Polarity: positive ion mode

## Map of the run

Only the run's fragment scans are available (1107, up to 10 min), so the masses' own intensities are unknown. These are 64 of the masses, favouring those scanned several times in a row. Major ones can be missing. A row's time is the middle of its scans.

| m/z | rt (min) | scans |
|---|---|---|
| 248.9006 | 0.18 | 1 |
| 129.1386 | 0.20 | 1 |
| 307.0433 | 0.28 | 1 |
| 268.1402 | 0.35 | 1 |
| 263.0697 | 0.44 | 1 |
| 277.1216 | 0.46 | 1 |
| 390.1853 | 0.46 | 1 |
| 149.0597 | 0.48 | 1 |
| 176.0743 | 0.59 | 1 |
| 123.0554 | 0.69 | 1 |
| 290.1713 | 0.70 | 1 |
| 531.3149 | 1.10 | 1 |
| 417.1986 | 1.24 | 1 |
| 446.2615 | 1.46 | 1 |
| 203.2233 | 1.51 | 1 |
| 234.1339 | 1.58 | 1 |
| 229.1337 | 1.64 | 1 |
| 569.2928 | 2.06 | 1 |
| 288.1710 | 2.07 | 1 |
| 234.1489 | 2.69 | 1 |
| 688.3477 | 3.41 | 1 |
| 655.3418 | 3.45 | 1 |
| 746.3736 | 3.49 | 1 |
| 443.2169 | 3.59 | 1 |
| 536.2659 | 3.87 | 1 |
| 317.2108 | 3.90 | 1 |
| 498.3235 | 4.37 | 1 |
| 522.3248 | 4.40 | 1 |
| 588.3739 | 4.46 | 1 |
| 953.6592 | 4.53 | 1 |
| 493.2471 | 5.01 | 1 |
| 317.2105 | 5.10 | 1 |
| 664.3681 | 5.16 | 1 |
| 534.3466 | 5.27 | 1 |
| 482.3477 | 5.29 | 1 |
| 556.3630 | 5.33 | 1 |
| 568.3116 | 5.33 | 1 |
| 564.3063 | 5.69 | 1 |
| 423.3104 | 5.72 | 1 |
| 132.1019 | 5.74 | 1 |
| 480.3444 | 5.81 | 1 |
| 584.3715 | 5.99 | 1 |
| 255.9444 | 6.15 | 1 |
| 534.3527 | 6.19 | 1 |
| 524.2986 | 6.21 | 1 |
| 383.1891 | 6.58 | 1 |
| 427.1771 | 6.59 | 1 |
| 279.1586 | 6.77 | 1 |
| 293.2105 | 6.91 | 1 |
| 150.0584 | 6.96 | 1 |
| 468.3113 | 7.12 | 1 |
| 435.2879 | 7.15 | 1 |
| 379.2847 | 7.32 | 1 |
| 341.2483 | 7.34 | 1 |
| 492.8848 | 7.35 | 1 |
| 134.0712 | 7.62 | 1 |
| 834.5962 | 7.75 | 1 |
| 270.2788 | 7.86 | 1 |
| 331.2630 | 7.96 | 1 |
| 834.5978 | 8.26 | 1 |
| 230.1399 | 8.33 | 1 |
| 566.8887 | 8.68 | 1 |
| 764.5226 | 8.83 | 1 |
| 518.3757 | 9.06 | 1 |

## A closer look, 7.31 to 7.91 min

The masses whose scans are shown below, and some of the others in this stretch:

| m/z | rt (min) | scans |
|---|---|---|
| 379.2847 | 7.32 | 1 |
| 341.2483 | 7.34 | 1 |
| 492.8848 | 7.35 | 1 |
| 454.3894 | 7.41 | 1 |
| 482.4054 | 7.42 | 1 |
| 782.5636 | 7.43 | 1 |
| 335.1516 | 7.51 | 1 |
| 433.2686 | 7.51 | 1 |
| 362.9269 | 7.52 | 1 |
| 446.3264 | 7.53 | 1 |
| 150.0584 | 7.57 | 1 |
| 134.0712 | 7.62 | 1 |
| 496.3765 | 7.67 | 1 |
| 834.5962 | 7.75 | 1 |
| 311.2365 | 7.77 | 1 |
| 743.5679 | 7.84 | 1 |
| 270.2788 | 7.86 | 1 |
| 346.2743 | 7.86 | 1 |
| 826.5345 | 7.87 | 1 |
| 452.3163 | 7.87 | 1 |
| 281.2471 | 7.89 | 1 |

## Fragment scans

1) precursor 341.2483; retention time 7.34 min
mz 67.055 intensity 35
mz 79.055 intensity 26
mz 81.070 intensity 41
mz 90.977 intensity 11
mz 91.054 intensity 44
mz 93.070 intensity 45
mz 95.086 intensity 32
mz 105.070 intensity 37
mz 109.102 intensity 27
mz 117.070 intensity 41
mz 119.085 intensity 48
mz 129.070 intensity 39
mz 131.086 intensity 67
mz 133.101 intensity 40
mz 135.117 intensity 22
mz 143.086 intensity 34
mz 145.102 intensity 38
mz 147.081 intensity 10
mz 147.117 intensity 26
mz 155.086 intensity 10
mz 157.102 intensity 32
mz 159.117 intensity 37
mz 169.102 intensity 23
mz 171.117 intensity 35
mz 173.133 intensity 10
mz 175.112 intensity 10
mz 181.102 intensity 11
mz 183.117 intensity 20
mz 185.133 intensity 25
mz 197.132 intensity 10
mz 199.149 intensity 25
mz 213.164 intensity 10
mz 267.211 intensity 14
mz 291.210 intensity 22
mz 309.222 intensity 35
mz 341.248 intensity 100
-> Composition C23H33O2+; not identified further. (p = 1.00).
Peak formulas, by exact mass:
m/z 341.248 C23H33O2+ precursor
m/z 309.222 C22H29O+ (loss of CH4O)
m/z 291.210 C22H27+
m/z 267.211 C20H27+ (loss of C3H6O2)
m/z 213.164 C16H21+
m/z 199.149 C15H19+
m/z 197.132 C15H17+
m/z 185.133 C14H17+
m/z 183.117 C14H15+
m/z 181.102 C14H13+
m/z 175.112 C12H15O+
m/z 173.133 C13H17+
m/z 171.117 C13H15+
m/z 169.102 C13H13+
m/z 159.117 C12H15+
m/z 157.102 C12H13+
m/z 155.086 C12H11+
m/z 147.117 C11H15+
m/z 147.081 C10H11O+
m/z 145.102 C11H13+
m/z 143.086 C11H11+
m/z 135.117 C10H15+
m/z 133.101 C10H13+
m/z 131.086 C10H11+
m/z 129.070 C10H9+
m/z 119.085 C9H11+
m/z 117.070 C9H9+
m/z 109.102 C8H13+
m/z 105.070 C8H9+
m/z 95.086 C7H11+
m/z 93.070 C7H9+
m/z 91.054 C7H7+
m/z 81.070 C6H9+
m/z 79.055 C6H7+
m/z 67.055 C5H7+

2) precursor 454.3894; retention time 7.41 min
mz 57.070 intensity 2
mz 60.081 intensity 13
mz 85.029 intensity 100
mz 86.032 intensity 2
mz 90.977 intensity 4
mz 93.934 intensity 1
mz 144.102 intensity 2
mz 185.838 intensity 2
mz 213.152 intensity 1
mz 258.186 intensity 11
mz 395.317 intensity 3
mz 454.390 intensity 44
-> [M+H]+ of CAR 20:1, C27H51NO4 (rule-based lipid annotation).
Peak formulas, by exact mass:
m/z 454.390 C27H52NO4+ precursor
m/z 85.029 C4H5O2+
m/z 60.081 C3H10N+

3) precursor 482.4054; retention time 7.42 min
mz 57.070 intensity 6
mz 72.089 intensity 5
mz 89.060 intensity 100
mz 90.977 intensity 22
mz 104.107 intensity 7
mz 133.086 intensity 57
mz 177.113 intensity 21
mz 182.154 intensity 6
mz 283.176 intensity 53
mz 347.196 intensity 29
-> C25H56NO7+; most likely C25H52O7 as [M+NH4]+. No structure assigned. (p = 0.90).
Ranked candidates for C25H52O7 [M+NH4]+:
CCCCCCCCCCCCCOCCOCCOCCOCCOCCOCCO 28%
CCCCCCCCCCCC(C)OCCOCCOCCOCCOCCOCCO (in silico) 6%
something else 66%
Peak formulas, by exact mass:
m/z 283.176 C12H27O7+
m/z 182.154 C11H20NO+
m/z 57.070 C4H9+

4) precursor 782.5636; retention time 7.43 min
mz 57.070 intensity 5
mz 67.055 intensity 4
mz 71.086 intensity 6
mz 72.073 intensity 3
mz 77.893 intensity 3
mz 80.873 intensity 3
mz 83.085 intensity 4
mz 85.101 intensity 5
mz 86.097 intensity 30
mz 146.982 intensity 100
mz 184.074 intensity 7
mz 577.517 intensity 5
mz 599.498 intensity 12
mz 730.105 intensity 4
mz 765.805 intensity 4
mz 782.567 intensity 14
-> Lipid PC 34:1 (C42H82NO8P, [M+Na]+); chains and positions are not fixed. (p = 0.91).
Peak formulas, by exact mass:
m/z 782.567 C42H82NNaO8P+ precursor
m/z 146.982 C2H5NaO4P+
m/z 86.097 C5H12N+
m/z 85.101 C6H13+
m/z 83.085 C6H11+
m/z 71.086 C5H11+
m/z 67.055 C5H7+
m/z 57.070 C4H9+

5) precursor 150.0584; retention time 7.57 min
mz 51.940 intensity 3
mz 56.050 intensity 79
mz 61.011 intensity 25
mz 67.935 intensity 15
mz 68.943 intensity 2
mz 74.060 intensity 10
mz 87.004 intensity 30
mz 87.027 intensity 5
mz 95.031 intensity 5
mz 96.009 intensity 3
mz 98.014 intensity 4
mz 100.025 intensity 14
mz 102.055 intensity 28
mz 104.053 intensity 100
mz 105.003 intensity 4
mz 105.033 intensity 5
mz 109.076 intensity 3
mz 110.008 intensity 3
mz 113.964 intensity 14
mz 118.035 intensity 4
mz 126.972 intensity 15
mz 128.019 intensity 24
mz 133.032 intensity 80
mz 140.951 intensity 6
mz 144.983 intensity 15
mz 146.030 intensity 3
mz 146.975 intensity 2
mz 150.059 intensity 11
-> Composition C5H12NO2S+; not identified further. (p = 1.00). Class: Carboxylic acids and derivatives. Possibly formed in the source.
Peak formulas, by exact mass:
m/z 150.059 C5H12NO2S+ precursor
m/z 133.032 C5H9O2S+ (loss of NH3)
m/z 104.053 C4H10NS+ (loss of CH2O2)
m/z 102.055 C4H8NO2+ (loss of CH4S)
m/z 87.027 C4H7S+ (loss of CH5NO2)
m/z 74.060 C3H8NO+ (loss of C2H4OS)
m/z 61.011 C2H5S+ (loss of C3H7NO2)
m/z 56.050 C3H6N+ (loss of C2H6O2S)

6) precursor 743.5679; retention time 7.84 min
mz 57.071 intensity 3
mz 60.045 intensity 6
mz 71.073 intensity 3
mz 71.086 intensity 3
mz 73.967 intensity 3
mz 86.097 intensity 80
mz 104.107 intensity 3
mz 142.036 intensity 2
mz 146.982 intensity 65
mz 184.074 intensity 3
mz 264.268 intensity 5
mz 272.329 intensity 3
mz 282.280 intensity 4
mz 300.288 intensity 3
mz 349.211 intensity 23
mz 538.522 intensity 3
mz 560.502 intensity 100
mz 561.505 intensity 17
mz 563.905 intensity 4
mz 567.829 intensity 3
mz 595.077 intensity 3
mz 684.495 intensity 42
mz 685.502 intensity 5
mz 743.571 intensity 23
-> Lipid SM 34:0;O3 (C39H81N2O7P, [M+Na]+); chains and positions are not fixed. (p = 0.91).
Peak formulas, by exact mass:
m/z 743.571 C39H81N2NaO7P+ precursor
m/z 684.495 C36H72NNaO7P+ (loss of C3H9N)
m/z 264.268 C18H34N+
m/z 146.982 C2H5NaO4P+
m/z 86.097 C5H12N+
m/z 60.045 C2H6NO+

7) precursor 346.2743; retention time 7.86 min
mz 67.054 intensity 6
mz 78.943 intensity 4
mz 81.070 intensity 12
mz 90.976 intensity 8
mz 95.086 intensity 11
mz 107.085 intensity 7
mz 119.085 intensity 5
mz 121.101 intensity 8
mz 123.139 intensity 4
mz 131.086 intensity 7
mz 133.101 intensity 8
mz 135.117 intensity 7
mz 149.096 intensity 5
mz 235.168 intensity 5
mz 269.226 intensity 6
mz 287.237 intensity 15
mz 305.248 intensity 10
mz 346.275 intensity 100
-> Composition C22H36NO2+; not identified further. (p = 0.92).
Peak formulas, by exact mass:
m/z 346.275 C22H36NO2+ precursor
m/z 305.248 C20H33O2+ (loss of C2H3N)
m/z 287.237 C20H31O+ (loss of C2H5NO)
m/z 269.226 C20H29+ (loss of C2H7NO2)
m/z 149.096 C10H13O+
m/z 135.117 C10H15+
m/z 133.101 C10H13+
m/z 131.086 C10H11+
m/z 121.101 C9H13+
m/z 119.085 C9H11+
m/z 107.085 C8H11+
m/z 95.086 C7H11+
m/z 81.070 C6H9+
m/z 67.054 C5H7+

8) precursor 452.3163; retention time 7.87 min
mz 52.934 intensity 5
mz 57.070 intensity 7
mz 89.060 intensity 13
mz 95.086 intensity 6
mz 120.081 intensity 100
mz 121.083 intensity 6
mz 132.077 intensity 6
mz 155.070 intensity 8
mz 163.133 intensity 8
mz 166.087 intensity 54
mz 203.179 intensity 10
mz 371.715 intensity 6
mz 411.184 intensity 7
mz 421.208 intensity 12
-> Composition C29H42NO3+; not identified further. Possibly formed in the source. (p = 0.99).
Peak formulas, by exact mass:
m/z 203.179 C15H23+
m/z 166.087 C9H12NO2+
m/z 163.133 C8H19O3+
m/z 155.070 C8H11O3+
m/z 120.081 C8H10N+
m/z 95.086 C7H11+
m/z 57.070 C4H9+

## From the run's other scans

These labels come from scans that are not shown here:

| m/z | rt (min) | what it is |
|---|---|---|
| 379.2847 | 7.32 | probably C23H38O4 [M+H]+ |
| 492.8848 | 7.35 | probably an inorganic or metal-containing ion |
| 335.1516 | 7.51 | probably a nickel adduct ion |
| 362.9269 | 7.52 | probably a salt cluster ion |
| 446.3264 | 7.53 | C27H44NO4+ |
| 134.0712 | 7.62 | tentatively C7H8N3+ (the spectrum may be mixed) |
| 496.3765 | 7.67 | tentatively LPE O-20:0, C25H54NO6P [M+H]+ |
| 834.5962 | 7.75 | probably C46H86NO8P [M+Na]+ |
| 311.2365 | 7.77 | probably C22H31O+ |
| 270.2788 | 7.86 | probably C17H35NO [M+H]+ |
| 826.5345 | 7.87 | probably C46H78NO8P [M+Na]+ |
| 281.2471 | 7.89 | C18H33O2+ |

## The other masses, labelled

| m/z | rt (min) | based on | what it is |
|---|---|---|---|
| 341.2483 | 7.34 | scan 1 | C23H33O2+ |
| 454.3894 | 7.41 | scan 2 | CAR 20:1, C27H51NO4 [M+H]+ |
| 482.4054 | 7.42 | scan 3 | probably C25H52O7 [M+NH4]+ |
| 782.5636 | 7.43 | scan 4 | PC 34:1, C42H82NO8P [M+Na]+ |
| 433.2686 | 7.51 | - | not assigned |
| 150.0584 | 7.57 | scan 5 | C5H12NO2S+ |
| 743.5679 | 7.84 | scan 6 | SM 34:0;O3, C39H81N2O7P [M+Na]+ |
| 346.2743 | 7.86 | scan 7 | C22H36NO2+ |
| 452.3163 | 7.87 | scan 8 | C29H42NO3+ |